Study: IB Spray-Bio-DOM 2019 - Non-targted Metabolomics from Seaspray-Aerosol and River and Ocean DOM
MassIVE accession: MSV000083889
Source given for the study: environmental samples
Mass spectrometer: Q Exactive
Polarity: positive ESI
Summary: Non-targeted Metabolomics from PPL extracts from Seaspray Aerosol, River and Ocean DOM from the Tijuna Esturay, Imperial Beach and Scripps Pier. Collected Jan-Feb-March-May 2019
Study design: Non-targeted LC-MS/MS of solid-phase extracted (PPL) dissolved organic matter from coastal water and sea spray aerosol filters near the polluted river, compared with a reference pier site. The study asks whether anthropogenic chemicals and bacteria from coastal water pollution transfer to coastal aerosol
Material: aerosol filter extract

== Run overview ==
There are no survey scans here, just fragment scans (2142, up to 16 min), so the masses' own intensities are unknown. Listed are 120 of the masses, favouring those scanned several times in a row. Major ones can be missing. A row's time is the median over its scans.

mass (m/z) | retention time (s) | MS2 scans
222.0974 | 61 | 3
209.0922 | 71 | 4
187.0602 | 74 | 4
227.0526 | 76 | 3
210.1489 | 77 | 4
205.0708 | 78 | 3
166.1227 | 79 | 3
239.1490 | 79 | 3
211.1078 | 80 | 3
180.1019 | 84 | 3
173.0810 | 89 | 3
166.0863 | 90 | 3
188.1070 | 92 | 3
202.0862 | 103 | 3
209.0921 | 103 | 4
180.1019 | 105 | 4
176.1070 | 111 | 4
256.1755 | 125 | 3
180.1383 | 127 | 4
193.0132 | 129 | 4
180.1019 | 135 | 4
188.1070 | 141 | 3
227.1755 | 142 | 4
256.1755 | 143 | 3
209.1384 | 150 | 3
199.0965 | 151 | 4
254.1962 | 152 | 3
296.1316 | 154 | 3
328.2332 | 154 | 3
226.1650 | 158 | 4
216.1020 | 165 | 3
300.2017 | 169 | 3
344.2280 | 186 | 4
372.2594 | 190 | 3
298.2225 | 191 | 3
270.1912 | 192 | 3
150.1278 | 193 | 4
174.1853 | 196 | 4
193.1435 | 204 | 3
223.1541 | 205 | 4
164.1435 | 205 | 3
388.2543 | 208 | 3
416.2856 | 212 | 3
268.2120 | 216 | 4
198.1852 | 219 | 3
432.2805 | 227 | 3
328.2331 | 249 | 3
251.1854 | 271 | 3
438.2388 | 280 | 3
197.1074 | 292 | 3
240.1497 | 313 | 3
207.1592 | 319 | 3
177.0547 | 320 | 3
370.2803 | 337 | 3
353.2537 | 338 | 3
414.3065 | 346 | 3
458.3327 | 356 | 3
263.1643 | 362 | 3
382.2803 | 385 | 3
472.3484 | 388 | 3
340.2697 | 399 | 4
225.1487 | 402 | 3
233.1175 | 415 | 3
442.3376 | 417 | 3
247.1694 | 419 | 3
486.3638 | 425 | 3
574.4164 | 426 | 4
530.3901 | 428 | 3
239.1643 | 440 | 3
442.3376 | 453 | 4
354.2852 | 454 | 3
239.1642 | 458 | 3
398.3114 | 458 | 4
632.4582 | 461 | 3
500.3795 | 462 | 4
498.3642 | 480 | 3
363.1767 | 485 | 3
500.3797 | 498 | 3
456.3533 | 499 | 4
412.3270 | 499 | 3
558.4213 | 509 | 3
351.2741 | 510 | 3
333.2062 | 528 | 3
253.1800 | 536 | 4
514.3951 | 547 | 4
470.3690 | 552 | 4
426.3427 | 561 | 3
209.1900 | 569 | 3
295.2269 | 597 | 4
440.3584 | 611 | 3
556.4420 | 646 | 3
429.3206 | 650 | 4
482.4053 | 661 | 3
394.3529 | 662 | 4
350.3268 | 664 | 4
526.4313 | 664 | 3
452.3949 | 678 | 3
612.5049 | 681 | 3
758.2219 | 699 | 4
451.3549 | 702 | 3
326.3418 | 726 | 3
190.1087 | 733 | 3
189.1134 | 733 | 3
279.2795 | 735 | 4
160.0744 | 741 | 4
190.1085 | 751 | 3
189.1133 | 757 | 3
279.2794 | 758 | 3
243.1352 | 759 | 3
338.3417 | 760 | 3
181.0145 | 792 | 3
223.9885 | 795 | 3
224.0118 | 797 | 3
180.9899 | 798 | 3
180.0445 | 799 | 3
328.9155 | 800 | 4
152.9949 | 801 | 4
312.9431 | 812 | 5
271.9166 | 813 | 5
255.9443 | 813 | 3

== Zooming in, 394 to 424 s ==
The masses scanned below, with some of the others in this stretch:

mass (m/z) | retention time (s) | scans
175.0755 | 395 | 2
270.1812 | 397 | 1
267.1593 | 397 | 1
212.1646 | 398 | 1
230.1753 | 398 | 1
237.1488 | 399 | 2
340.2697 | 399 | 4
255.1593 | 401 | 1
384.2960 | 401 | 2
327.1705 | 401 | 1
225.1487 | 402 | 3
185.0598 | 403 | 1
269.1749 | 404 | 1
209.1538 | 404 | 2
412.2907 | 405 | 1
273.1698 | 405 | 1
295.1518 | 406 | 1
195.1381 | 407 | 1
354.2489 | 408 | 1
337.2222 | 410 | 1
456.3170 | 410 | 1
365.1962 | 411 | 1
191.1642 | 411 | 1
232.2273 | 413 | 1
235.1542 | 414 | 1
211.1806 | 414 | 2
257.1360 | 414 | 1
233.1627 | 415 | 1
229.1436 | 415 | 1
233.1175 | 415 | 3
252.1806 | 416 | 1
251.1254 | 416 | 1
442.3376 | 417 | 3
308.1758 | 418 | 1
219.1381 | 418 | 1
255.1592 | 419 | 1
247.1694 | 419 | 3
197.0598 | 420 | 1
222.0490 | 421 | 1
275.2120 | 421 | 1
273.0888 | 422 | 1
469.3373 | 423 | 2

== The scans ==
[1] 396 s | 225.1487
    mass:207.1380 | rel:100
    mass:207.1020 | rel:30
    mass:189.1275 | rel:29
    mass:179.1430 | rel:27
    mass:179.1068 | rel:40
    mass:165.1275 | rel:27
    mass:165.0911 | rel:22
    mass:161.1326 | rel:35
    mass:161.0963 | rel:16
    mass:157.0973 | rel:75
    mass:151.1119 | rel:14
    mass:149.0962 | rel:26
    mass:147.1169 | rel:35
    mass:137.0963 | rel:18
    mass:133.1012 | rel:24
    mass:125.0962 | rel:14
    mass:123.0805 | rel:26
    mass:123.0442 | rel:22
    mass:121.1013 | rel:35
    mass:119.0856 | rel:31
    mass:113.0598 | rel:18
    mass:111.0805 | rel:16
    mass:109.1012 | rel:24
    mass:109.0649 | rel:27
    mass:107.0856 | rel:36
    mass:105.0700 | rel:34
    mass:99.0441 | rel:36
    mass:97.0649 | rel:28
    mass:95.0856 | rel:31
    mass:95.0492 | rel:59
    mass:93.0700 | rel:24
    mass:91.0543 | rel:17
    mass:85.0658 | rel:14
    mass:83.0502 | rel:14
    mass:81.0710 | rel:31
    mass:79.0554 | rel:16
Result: Neutral losses: H2O to 207.1380, 2 H2O to 189.1275, C2H6O to 179.1068, CH2O2 + H2O to 161.1326. Fragments with one fitting formula: 165.1275 C11H17O+, 165.0911 C10H13O2+, 161.1326 C12H17+, 157.0973 C7H13N2O2+, 151.1119 C10H15O+, 149.0962 C10H13O+, 147.1169 C11H15+, 137.0963 C9H13O+, 133.1012 C10H13+, 125.0962 C8H13O+, 123.0805 C8H11O+, 123.0442 C7H7O2+, 121.1013 C9H13+, 119.0856 C9H11+, 113.0598 C6H9O2+, 111.0805 C7H11O+, 109.1012 C8H13+, 109.0649 C7H9O+, 107.0856 C8H11+, 105.0700 C8H9+, 99.0441 C5H7O2+, 97.0649 C6H9O+, 95.0856 C7H11+, 95.0492 C6H7O+, 93.0700 C7H9+, 91.0543 C7H7+. Commonly read as 91.0543 (benzyl or tropylium), though other structures fit. Formula: undetermined. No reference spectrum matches.

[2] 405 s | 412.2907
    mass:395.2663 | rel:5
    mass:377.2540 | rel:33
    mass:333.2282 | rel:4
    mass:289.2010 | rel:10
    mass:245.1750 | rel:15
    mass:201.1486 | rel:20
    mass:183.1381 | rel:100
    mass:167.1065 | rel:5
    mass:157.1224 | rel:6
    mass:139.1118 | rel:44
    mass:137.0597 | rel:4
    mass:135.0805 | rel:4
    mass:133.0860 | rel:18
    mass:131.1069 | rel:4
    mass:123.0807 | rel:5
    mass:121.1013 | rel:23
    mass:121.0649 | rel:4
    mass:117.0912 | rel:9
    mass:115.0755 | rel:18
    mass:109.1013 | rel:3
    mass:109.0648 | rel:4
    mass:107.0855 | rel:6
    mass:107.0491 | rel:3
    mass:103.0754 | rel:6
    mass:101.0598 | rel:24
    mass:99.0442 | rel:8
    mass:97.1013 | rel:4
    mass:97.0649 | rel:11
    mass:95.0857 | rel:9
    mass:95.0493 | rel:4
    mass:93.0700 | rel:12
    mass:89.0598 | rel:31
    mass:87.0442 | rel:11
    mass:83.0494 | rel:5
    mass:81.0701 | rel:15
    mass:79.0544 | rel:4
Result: Ion C19H42NO8+, likely [M+NH4]+ of C19H38O8; structure open. Estimated probability 0.75.
Assigned peaks:
  377.2540: C19H37O7+ (loss of H2O + NH3)
  201.1486: C11H21O3+
  183.1381: C11H19O2+
  167.1065: C10H15O2+
  157.1224: C9H17O2+
  139.1118: C9H15O+
  133.0860: C6H13O3+
  123.0807: C8H11O+
  121.1013: C9H13+
  117.0912: C6H13O2+
  115.0755: C6H11O2+
  109.0648: C7H9O+
  107.0855: C8H11+
  103.0754: C5H11O2+
  101.0598: C5H9O2+
  99.0442: C5H7O2+
  97.1013: C7H13+
  97.0649: C6H9O+
  95.0857: C7H11+
  93.0700: C7H9+
  89.0598: C4H9O2+
  87.0442: C4H7O2+
  83.0494: C5H7O+
  81.0701: C6H9+
  79.0544: C6H7+

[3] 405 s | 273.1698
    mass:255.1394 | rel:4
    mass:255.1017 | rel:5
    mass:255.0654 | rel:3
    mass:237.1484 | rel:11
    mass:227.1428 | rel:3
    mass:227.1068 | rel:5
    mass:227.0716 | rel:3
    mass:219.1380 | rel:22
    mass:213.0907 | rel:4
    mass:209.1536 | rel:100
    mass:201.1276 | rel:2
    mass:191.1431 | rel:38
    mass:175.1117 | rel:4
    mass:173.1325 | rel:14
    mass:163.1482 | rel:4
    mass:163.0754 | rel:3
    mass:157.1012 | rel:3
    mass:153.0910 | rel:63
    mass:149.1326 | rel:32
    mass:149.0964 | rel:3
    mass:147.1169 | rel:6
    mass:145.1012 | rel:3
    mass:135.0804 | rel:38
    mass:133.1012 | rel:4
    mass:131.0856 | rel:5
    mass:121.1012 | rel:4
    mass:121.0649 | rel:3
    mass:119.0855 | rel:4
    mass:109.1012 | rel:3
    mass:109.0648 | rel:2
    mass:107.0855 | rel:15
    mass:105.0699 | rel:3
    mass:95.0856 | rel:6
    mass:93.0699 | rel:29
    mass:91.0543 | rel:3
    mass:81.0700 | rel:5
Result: Ion C14H25O5+, likely [M+H]+ of C14H24O5; structure open. Estimated probability 0.85.
Assigned peaks:
  237.1484: C14H21O3+ (loss of 2 H2O)
  219.1380: C14H19O2+ (loss of 3 H2O)
  209.1536: C13H21O2+ (loss of CH2O2 + H2O)
  191.1431: C13H19O+
  173.1325: C13H17+
  153.0910: C9H13O2+ (loss of C5H12O3)
  149.1326: C11H17+ (loss of C3H8O5)
  147.1169: C11H15+
  135.0804: C9H11O+
  133.1012: C10H13+
  131.0856: C10H11+
  121.1012: C9H13+ (loss of C5H12O5)
  119.0855: C9H11+
  107.0855: C8H11+ (loss of C6H14O5)
  95.0856: C7H11+ (loss of C7H14O5)
  93.0699: C7H9+ (loss of C7H16O5)
  81.0700: C6H9+ (loss of C8H16O5)

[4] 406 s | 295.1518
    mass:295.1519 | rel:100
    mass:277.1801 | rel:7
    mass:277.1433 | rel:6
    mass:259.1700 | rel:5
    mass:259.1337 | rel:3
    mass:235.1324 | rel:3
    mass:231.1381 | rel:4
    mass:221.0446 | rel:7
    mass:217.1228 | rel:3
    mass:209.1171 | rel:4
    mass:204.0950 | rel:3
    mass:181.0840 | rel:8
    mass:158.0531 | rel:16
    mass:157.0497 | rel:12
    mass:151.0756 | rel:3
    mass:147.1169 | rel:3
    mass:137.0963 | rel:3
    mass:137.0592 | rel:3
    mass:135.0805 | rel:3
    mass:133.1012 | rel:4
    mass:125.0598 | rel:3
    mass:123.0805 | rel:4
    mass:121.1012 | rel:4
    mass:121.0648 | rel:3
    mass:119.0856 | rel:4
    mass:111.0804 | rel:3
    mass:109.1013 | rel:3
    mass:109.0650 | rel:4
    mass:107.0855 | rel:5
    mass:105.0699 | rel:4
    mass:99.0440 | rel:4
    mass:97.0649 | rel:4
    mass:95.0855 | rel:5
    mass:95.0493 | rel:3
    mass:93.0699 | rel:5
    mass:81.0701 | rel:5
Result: Comes out with scan 3, and together they fit one molecule, C14H24O5, as [M+H]+ there and [M+Na]+ here. The ion is then C14H24NaO5+.
Assigned peaks:
  295.1519: precursor
  235.1324: C14H19O3+
  217.1228: C14H17O2+
  209.1171: C12H17O3+
  181.0840: C8H14NaO3+ (loss of C6H10O2)
  157.0497: C7H9O4+ (loss of C7H15NaO)
  151.0756: C9H11O2+
  147.1169: C11H15+
  137.0963: C9H13O+ (loss of C5H11NaO4)
  137.0592: C8H9O2+
  135.0805: C9H11O+
  133.1012: C10H13+
  125.0598: C7H9O2+ (loss of C7H15NaO3)
  123.0805: C8H11O+ (loss of C6H13NaO4)
  121.1012: C9H13+ (loss of C5H11NaO5)
  121.0648: C8H9O+
  119.0856: C9H11+
  111.0804: C7H11O+ (loss of C7H13NaO4)
  109.1013: C8H13+ (loss of C6H11NaO5)
  109.0650: C7H9O+ (loss of C7H15NaO4)
  107.0855: C8H11+ (loss of C6H13NaO5)
  105.0699: C8H9+
  99.0440: C5H7O2+ (loss of C9H17NaO3)
  97.0649: C6H9O+ (loss of C8H15NaO4)
  95.0855: C7H11+
  95.0493: C6H7O+
  93.0699: C7H9+
  81.0701: C6H9+

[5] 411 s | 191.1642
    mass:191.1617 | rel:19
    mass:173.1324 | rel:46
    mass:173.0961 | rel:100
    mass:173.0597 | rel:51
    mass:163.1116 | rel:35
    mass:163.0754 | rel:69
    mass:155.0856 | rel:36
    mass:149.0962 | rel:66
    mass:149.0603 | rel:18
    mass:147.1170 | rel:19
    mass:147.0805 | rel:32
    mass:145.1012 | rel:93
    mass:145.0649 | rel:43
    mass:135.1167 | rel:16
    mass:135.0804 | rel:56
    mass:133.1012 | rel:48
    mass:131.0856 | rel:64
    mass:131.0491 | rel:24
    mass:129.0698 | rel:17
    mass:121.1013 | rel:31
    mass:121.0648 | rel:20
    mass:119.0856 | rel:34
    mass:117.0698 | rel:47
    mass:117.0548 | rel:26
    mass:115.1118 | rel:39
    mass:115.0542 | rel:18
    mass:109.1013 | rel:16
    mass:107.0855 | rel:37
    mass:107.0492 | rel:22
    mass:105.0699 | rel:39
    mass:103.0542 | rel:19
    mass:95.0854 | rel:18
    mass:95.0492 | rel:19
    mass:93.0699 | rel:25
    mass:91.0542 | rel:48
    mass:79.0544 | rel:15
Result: Ion C10H23O3+, likely [M+H]+ of C10H22O3; structure open.

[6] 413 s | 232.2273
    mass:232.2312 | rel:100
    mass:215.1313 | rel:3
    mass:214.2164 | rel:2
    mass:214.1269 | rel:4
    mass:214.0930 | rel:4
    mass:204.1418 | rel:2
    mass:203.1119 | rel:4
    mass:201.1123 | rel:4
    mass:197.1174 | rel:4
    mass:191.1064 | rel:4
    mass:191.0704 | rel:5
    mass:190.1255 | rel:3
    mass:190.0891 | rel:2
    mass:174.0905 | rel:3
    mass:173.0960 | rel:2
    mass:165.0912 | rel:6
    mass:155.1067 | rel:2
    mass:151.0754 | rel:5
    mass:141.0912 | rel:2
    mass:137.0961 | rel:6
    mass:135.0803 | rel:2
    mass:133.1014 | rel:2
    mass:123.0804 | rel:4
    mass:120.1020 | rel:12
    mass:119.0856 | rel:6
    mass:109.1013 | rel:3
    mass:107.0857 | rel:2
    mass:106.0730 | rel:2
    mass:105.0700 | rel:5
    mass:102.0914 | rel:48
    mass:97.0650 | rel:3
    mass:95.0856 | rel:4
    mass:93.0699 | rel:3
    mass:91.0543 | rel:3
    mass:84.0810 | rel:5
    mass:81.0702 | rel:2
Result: Tentative formulas, best first: C13H30NO2+, score 0.76. If right, neutral C13H29NO2, [M+H]+. Under C13H30NO2+: assigned product ions: 214.2164 C13H28NO+, 120.1020 C5H14NO2+, 109.1013 C8H13+, 107.0857 C8H11+, 102.0914 C5H12NO+, 97.0650 C6H9O+, 95.0856 C7H11+, 93.0699 C7H9+, 84.0810 C5H10N+, 81.0702 C6H9+. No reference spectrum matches.

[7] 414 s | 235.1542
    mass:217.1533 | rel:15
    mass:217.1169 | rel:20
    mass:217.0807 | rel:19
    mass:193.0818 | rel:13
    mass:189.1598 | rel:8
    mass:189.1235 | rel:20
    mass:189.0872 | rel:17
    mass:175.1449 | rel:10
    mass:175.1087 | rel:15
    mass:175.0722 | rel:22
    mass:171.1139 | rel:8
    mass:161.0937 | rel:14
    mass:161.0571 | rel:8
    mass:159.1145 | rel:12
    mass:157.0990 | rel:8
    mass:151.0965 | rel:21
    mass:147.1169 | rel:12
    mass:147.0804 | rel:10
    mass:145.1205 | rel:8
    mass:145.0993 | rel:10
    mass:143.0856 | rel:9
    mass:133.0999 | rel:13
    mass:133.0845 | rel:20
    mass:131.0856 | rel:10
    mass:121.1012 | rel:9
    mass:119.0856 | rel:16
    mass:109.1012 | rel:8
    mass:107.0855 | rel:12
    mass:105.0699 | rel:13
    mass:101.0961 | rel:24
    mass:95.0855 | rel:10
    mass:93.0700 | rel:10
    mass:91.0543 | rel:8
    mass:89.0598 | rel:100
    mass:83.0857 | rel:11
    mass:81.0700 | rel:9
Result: Tentative composition C11H23O5+.

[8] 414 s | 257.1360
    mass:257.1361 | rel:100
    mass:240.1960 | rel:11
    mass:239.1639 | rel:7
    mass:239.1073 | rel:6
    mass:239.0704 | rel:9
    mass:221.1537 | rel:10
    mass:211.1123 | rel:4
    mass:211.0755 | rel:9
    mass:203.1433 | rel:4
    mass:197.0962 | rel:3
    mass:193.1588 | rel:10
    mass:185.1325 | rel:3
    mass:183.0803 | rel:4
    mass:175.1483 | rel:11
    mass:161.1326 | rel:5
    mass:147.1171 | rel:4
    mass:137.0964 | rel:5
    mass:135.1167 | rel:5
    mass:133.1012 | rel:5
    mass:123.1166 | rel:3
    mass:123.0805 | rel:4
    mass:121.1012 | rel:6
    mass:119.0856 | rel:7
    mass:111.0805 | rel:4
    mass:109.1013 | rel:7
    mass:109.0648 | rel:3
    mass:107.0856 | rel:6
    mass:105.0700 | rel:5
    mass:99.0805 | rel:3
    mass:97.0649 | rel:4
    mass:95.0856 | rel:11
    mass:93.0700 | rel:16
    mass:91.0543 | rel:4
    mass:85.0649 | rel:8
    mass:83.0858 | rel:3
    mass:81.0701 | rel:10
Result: Tentative composition C11H22NaO5+. Another ion of the same compound would help confirm this. Estimated probability 0.81.
Assigned peaks:
  257.1361: precursor
  137.0964: C9H13O+
  135.1167: C10H15+
  133.1012: C10H13+
  123.1166: C9H15+
  123.0805: C8H11O+
  121.1012: C9H13+
  119.0856: C9H11+
  111.0805: C7H11O+
  109.1013: C8H13+
  109.0648: C7H9O+
  107.0856: C8H11+
  105.0700: C8H9+
  99.0805: C6H11O+ (loss of C5H11NaO4)
  97.0649: C6H9O+
  95.0856: C7H11+
  93.0700: C7H9+
  91.0543: C7H7+
  85.0649: C5H9O+ (loss of C6H13NaO4)
  83.0858: C6H11+ (loss of C5H11NaO5)
  81.0701: C6H9+

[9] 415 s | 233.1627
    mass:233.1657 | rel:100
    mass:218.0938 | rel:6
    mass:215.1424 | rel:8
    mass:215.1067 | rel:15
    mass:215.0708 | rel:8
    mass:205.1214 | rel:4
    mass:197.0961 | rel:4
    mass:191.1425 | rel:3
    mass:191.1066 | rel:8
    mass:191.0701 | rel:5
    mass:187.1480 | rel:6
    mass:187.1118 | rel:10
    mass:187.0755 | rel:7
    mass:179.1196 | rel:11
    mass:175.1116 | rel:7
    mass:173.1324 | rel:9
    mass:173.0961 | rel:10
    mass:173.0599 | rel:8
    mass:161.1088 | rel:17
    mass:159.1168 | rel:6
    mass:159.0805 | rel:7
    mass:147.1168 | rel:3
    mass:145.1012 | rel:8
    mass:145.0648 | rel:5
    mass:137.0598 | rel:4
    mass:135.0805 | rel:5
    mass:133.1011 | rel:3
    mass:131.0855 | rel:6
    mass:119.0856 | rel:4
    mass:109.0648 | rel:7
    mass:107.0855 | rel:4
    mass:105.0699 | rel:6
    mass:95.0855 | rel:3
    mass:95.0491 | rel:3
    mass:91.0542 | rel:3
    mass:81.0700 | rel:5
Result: Fragments with one fitting formula: 109.0648 C7H9O+, 107.0855 C8H11+, 95.0855 C7H11+, 95.0491 C6H7O+, 81.0700 C6H9+. Formula: undetermined. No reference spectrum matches.

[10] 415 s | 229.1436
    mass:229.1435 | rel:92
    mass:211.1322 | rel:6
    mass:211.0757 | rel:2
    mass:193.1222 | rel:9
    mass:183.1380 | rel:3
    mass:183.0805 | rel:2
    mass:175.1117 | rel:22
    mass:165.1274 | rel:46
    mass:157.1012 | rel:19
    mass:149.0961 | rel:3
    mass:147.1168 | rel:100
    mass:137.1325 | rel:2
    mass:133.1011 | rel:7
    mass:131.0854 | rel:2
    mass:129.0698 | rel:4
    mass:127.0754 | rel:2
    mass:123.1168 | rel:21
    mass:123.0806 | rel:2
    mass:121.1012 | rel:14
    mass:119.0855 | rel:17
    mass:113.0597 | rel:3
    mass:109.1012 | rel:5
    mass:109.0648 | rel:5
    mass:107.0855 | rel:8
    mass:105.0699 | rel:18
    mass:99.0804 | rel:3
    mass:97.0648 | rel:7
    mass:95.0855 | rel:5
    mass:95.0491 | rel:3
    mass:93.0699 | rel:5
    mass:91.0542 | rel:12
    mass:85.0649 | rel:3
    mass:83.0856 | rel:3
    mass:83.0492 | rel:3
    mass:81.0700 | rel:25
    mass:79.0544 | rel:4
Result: [M+H]+ of C12H20O4. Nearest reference: FA 12:2;O2; the fit is partial. The places of the oxygens and of any double bond are not determined.
Assigned peaks:
  229.1435: precursor
  193.1222: C12H17O2+ (loss of 2 H2O)
  183.1380: C11H19O2+ (loss of CH2O2)
  175.1117: C12H15O+ (loss of 3 H2O)
  165.1274: C11H17O+ (loss of CH2O2 + H2O)
  157.1012: C12H13+
  147.1168: C11H15+
  137.1325: C10H17+ (loss of C2H4O4)
  133.1011: C10H13+
  129.0698: C10H9+
  127.0754: C7H11O2+ (loss of C5H10O2)
  123.1168: C9H15+ (loss of C3H6O4)
  123.0806: C8H11O+ (loss of C4H10O3)
  121.1012: C9H13+ (loss of C3H8O4)
  119.0855: C9H11+
  113.0597: C6H9O2+ (loss of C6H12O2)
  109.1012: C8H13+ (loss of C4H8O4)
  109.0648: C7H9O+ (loss of C5H12O3)
  107.0855: C8H11+ (loss of C4H10O4)
  105.0699: C8H9+
  99.0804: C6H11O+ (loss of C6H10O3)
  97.0648: C6H9O+ (loss of C6H12O3)
  95.0855: C7H11+ (loss of C5H10O4)
  95.0491: C6H7O+ (loss of C6H14O3)
  93.0699: C7H9+ (loss of C5H12O4)
  91.0542: C7H7+
  85.0649: C5H9O+ (loss of C7H12O3)
  83.0856: C6H11+ (loss of C6H10O4)
  83.0492: C5H7O+ (loss of C7H14O3)
  81.0700: C6H9+ (loss of C6H12O4)
  79.0544: C6H7+ (loss of C6H14O4)

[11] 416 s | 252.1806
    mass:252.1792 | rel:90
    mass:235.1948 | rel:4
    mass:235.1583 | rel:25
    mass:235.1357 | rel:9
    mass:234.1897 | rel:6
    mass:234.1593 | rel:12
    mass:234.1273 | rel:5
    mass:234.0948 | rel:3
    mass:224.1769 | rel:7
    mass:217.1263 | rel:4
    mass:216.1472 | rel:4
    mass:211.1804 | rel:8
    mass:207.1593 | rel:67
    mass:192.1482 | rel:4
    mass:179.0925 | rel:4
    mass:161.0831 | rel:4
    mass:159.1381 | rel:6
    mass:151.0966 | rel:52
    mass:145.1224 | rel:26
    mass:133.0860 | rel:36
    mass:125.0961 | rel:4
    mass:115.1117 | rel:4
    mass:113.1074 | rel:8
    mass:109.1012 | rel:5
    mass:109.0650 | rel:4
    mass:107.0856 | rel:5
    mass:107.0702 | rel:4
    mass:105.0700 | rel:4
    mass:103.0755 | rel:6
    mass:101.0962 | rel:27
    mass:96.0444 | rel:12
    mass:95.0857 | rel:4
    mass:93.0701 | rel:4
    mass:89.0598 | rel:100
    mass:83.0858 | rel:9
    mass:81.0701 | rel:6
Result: Tentatively 2-[2-(2-butoxyethoxy)ethoxy]ethyl formate, CCCCOCCOCCOCCOC=O or a related isomer (C11H22O5, [M+NH4]+). Estimated probability 0.51.
Candidates for C11H22O5 [M+NH4]+, with the chance of each:
  0.42 2-[2-(2-butoxyethoxy)ethoxy]ethyl formate, CCCCOCCOCCOCCOC=O
  0.58 none of these
Assigned peaks:
  252.1792: precursor
  207.1593: C10H23O4+ (loss of CH3NO)
  159.1381: C9H19O2+ (loss of C2H7NO3)
  151.0966: C6H15O4+ (loss of C5H11NO)
  145.1224: C8H17O2+ (loss of C3H9NO3)
  133.0860: C6H13O3+ (loss of C5H13NO2)
  125.0961: C8H13O+
  115.1117: C7H15O+ (loss of C4H11NO4)
  109.1012: C8H13+
  107.0856: C8H11+
  105.0700: C8H9+
  103.0755: C5H11O2+ (loss of C6H15NO3)
  101.0962: C6H13O+ (loss of C5H13NO4)
  93.0701: C7H9+
  89.0598: C4H9O2+ (loss of C7H17NO3)
  83.0858: C6H11+
  81.0701: C6H9+

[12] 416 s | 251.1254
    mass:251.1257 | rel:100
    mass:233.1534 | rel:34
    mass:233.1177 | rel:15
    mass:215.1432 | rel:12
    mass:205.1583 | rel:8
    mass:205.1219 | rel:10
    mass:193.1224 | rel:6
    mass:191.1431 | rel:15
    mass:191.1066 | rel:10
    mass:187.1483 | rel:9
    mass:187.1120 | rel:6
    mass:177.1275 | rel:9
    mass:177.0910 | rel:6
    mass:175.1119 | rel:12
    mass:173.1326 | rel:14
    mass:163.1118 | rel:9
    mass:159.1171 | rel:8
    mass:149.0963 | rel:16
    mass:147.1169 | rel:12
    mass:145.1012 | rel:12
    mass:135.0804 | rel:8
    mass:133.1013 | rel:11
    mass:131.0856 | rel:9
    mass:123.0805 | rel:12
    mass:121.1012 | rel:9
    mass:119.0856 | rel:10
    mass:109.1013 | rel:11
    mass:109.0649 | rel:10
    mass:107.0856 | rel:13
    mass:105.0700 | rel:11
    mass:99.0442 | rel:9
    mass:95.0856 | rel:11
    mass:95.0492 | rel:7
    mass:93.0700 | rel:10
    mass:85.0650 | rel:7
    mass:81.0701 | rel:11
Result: Appears at about the same time as scan 10, and together they fit one molecule, C12H20O4, as [M+H]+ there and [M+Na]+ here. That would make the ion C12H20NaO4+.
Assigned peaks:
  251.1257: precursor
  193.1224: C12H17O2+
  191.1066: C12H15O2+
  177.1275: C12H17O+
  177.0910: C11H13O2+
  175.1119: C12H15O+
  163.1118: C11H15O+
  159.1171: C12H15+
  149.0963: C10H13O+
  147.1169: C11H15+
  145.1012: C11H13+
  135.0804: C9H11O+
  133.1013: C10H13+
  131.0856: C10H11+
  123.0805: C8H11O+ (loss of C4H9NaO3)
  121.1012: C9H13+ (loss of C3H7NaO4)
  119.0856: C9H11+
  109.1013: C8H13+ (loss of C4H7NaO4)
  109.0649: C7H9O+ (loss of C5H11NaO3)
  107.0856: C8H11+ (loss of C4H9NaO4)
  105.0700: C8H9+
  99.0442: C5H7O2+ (loss of C7H13NaO2)
  95.0856: C7H11+ (loss of C5H9NaO4)
  95.0492: C6H7O+ (loss of C6H13NaO3)
  93.0700: C7H9+ (loss of C5H11NaO4)
  85.0650: C5H9O+ (loss of C7H11NaO3)
  81.0701: C6H9+ (loss of C6H11NaO4)

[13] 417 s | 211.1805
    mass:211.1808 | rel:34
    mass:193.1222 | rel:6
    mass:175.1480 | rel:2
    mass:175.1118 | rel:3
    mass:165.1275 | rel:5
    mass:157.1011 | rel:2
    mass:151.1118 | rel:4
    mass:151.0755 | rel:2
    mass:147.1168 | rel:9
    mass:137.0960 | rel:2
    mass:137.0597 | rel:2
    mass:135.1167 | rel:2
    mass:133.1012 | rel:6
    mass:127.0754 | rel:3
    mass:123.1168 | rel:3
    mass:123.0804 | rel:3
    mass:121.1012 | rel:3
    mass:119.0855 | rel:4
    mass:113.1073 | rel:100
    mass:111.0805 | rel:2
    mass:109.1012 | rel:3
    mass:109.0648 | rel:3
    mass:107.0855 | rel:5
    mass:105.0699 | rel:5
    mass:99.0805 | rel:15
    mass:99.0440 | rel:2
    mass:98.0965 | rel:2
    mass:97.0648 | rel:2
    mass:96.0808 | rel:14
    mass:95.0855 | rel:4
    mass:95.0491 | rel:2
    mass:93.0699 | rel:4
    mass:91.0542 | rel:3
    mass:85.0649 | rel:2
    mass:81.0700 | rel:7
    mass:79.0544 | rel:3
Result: Ion C12H23N2O+, likely [M+H]+ of C12H22N2O; structure open. Estimated probability 0.85.
Candidates for C12H22N2O [M+H]+, with the chance of each:
  0.28 N-(5-cyanopentyl)hexanamide, CCCCCC(=O)NCCCCCC#N
  0.05 CC(C)(C)CC(=O)N1CCC2CNCC21
  0.67 none of these
Assigned peaks:
  211.1808: precursor
  165.1275: C11H17O+ (loss of CH6N2)
  151.1118: C10H15O+ (loss of C2H8N2)
  147.1168: C11H15+
  133.1012: C10H13+
  119.0855: C9H11+
  113.1073: C6H13N2+ (loss of C6H10O)
  107.0855: C8H11+ (loss of C4H12N2O)
  105.0699: C8H9+
  99.0805: C6H11O+ (loss of C6H12N2)
  96.0808: C6H10N+ (loss of C6H13NO)
  95.0855: C7H11+ (loss of C5H12N2O)
  81.0700: C6H9+ (loss of C6H14N2O)

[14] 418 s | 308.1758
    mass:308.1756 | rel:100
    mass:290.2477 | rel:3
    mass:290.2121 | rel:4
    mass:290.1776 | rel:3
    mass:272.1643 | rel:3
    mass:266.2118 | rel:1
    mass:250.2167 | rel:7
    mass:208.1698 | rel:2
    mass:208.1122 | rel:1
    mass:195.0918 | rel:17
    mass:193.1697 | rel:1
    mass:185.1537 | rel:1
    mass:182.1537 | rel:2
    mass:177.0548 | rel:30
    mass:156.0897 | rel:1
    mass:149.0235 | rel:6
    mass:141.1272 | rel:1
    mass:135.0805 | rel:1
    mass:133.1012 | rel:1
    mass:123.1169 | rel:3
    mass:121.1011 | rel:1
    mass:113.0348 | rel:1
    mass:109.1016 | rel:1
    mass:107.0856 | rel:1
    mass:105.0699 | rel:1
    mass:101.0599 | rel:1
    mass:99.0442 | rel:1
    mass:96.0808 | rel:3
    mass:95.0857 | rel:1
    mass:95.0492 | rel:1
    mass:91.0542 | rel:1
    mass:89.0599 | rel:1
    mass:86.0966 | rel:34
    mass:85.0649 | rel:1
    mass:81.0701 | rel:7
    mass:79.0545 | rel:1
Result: Fragments with one fitting formula: 123.1169 C9H15+, 96.0808 C6H10N+, 86.0966 C5H12N+, 81.0701 C6H9+. Commonly read as 86.0966 (leucine or isoleucine immonium), though other structures fit. Formula: undetermined. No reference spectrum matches.

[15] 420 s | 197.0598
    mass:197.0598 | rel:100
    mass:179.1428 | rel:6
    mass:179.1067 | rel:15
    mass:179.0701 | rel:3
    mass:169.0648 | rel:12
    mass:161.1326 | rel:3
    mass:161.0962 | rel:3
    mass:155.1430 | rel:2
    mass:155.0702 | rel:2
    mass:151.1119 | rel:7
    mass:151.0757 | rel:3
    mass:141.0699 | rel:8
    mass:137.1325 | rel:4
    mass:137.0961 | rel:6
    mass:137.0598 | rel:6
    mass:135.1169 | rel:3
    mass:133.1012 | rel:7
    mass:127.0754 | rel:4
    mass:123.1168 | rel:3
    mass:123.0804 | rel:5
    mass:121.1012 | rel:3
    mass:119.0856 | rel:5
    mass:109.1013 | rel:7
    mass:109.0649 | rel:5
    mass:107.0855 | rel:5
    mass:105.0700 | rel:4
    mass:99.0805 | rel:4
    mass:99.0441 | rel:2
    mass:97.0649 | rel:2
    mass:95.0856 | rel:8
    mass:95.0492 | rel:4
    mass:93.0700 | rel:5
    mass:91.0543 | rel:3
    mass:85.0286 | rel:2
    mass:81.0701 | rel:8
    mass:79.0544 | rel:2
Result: Tentative composition C13H9O2+.

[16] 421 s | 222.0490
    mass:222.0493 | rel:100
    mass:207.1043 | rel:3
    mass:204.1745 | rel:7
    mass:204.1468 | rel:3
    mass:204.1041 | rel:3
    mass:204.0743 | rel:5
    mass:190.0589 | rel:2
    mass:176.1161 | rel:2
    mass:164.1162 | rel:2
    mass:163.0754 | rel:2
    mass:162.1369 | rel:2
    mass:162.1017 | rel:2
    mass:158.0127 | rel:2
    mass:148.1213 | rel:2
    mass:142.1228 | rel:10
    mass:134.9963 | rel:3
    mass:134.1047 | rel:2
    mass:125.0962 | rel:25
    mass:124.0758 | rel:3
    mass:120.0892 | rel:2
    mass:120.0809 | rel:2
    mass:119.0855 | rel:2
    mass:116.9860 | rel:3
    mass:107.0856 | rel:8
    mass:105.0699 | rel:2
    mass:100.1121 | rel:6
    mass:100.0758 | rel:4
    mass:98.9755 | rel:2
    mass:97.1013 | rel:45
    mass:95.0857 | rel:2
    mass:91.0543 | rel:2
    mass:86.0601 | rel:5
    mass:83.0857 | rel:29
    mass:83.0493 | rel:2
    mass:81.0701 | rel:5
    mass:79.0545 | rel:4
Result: Ion C8H17BrNO+, likely [M+H]+ of C8H16BrNO; structure open. Estimated probability 0.89.
Candidates for C8H16BrNO [M+H]+, with the chance of each:
  0.50 8-bromooctanamide, NC(=O)CCCCCCCBr
  0.50 none of these
Assigned peaks:
  222.0493: precursor
  142.1228: C8H16NO+ (loss of HBr)
  107.0856: C8H11+
  100.1121: C6H14N+ (loss of C2H3BrO)
  100.0758: C5H10NO+ (loss of C3H7Br)
  97.1013: C7H13+ (loss of CH4BrNO)
  95.0857: C7H11+
  86.0601: C4H8NO+ (loss of C4H9Br)
  83.0857: C6H11+ (loss of C2H6BrNO)
  83.0493: C5H7O+
  81.0701: C6H9+
  79.0545: C6H7+

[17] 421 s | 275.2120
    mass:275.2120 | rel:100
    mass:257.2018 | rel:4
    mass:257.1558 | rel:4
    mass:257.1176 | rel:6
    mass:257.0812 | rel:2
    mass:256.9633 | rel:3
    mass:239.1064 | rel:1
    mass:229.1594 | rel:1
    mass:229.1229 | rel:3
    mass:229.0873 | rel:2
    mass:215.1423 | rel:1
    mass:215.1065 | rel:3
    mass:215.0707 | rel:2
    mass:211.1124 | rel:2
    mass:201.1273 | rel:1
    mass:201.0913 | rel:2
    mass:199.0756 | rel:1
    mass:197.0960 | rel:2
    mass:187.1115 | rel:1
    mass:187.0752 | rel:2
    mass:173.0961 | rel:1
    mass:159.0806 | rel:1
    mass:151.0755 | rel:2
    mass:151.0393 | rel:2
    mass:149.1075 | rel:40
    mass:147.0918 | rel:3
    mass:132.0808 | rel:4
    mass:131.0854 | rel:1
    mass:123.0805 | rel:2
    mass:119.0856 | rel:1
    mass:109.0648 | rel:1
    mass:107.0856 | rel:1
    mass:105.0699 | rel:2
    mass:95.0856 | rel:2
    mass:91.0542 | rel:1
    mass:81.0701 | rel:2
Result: Ion C17H27N2O+, likely [M+H]+ of C17H26N2O; structure open. Estimated probability 0.73.
Candidates for C17H26N2O [M+H]+, with the chance of each:
  0.10 N-Octanoylnornicotine, CCCCCCCC(=O)N1CCCC1c1cccnc1
  0.05 6-methyl-1-[(2S)-2-pyridin-3-ylpyrrolidin-1-yl]heptan-1-one, CC(C)CCCCC(=O)N1CCCC1c1cccnc1
  0.85 none of these
Assigned peaks:
  275.2120: precursor
  257.2018: C17H25N2+ (loss of H2O)
  149.1075: C9H13N2+ (loss of C8H14O)
  147.0918: C9H11N2+ (loss of C8H16O)
  132.0808: C9H10N+ (loss of C8H17NO)
  123.0805: C8H11O+ (loss of C9H16N2)
  95.0856: C7H11+ (loss of C10H16N2O)
  81.0701: C6H9+ (loss of C11H18N2O)

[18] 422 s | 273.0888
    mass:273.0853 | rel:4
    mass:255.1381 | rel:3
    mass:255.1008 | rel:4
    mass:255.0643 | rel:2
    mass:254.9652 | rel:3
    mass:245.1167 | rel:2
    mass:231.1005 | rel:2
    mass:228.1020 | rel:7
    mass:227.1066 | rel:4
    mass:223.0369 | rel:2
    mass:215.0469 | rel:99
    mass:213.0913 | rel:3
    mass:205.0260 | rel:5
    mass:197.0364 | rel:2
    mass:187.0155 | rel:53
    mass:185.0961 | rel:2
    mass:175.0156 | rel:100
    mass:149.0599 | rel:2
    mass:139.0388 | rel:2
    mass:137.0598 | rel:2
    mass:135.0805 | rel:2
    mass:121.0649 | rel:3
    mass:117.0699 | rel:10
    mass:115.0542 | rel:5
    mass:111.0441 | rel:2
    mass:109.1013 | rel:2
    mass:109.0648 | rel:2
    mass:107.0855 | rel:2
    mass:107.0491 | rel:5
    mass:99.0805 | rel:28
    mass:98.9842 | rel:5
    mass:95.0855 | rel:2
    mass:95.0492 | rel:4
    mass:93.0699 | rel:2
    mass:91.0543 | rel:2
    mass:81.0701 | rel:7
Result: Tentative composition C12H18O5P+. Estimated probability 0.78.
Assigned peaks:
  215.0469: C9H12O4P+ (loss of C3H6O)
  205.0260: C7H10O5P+ (loss of C5H8)
  187.0155: C7H8O4P+ (loss of C5H10O)
  175.0156: C6H8O4P+ (loss of C6H10O)
  117.0699: C9H9+ (loss of C3H9O5P)
  115.0542: C9H7+
  107.0491: C7H7O+ (loss of C5H11O4P)
  99.0805: C6H11O+ (loss of C6H7O4P)
  98.9842: H4O4P+ (loss of C12H14O)
  95.0492: C6H7O+ (loss of C6H11O4P)
  81.0701: C6H9+ (loss of C6H9O5P)

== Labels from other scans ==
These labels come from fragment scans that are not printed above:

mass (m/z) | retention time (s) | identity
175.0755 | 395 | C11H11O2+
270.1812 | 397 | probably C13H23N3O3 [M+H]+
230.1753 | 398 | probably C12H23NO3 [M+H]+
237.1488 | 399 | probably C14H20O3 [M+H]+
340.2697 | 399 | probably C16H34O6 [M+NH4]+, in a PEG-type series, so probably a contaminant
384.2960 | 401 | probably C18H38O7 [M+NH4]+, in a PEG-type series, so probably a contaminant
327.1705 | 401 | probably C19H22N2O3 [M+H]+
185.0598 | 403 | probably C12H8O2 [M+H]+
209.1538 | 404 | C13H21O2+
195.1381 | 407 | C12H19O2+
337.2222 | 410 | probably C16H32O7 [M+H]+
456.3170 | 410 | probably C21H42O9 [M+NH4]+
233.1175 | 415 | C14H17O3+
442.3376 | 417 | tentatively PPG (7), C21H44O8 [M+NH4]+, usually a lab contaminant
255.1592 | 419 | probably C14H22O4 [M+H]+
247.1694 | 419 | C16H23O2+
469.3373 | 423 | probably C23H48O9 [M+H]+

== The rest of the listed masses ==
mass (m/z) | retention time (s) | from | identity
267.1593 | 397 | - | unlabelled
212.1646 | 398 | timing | probably [M+H-H2O]+ of the molecule that gives 230.1753 (C12H23NO3)
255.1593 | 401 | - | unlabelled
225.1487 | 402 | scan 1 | unlabelled
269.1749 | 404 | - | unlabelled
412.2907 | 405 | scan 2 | probably C19H38O8 [M+NH4]+
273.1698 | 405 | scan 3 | probably C14H24O5 [M+H]+
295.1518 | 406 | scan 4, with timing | probably [M+Na]+ of the molecule that gives 273.1698 (C14H24O5)
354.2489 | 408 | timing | probably [M+NH4]+ of the molecule that gives 337.2222 (C16H32O7)
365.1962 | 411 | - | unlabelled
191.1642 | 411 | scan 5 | probably C10H22O3 [M+H]+
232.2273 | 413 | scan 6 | unlabelled
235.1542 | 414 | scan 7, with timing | probably [M+H]+ of the molecule that gives 252.1806 (tentatively 2-[2-(2-butoxyethoxy)ethoxy]ethyl formate or an isomer), usually a lab contaminant
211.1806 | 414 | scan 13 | probably C12H22N2O [M+H]+
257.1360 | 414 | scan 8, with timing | probably [M+Na]+ of the molecule that gives 252.1806 (tentatively 2-[2-(2-butoxyethoxy)ethoxy]ethyl formate or an isomer), usually a lab contaminant
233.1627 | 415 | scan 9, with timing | probably [M+Na]+ of the molecule that gives 211.1806 (C12H22N2O)
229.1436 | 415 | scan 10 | tentatively FA 12:2;O2 or an isomer, C12H20O4 [M+H]+
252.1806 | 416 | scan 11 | tentatively 2-[2-(2-butoxyethoxy)ethoxy]ethyl formate or an isomer, C11H22O5 [M+NH4]+, usually a lab contaminant
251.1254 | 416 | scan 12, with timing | probably [M+Na]+ of the molecule that gives 229.1436 (tentatively FA 12:2;O2 or an isomer)
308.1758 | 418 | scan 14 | unlabelled
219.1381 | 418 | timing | probably [M+H-2H2O]+ of the molecule that gives 255.1592 (C14H22O4)
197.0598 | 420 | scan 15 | tentatively C13H9O2+
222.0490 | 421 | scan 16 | probably C8H16BrNO [M+H]+
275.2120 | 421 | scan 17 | probably C17H26N2O [M+H]+
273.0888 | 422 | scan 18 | tentatively C12H18O5P+

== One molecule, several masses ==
- At 398 s, 2 masses probably come from one molecule, C12H23NO3: 230.1753 [M+H]+ and 212.1646 [M+H-H2O]+.
- At 405 s, 2 masses probably come from one molecule, C14H24O5: 273.1698 [M+H]+ and 295.1518 [M+Na]+.
- At 410 s, 2 masses probably come from one molecule, C16H32O7: 337.2222 [M+H]+ and 354.2489 [M+NH4]+.
- At 414 s, 2 masses probably come from one molecule, C12H22N2O: 211.1806 [M+H]+ and 233.1627 [M+Na]+.
- At 415 s, 2 masses probably come from one molecule, tentatively FA 12:2;O2 or an isomer (C12H20O4): 229.1436 [M+H]+ and 251.1254 [M+Na]+.
- At 416 s, 3 masses probably come from one molecule, tentatively 2-[2-(2-butoxyethoxy)ethoxy]ethyl formate or an isomer (C11H22O5), usually a lab contaminant: 252.1806 [M+NH4]+, 235.1542 [M+H]+ and 257.1360 [M+Na]+.
- At 419 s, 2 masses probably come from one molecule, C14H22O4: 255.1592 [M+H]+ and 219.1381 [M+H-2H2O]+.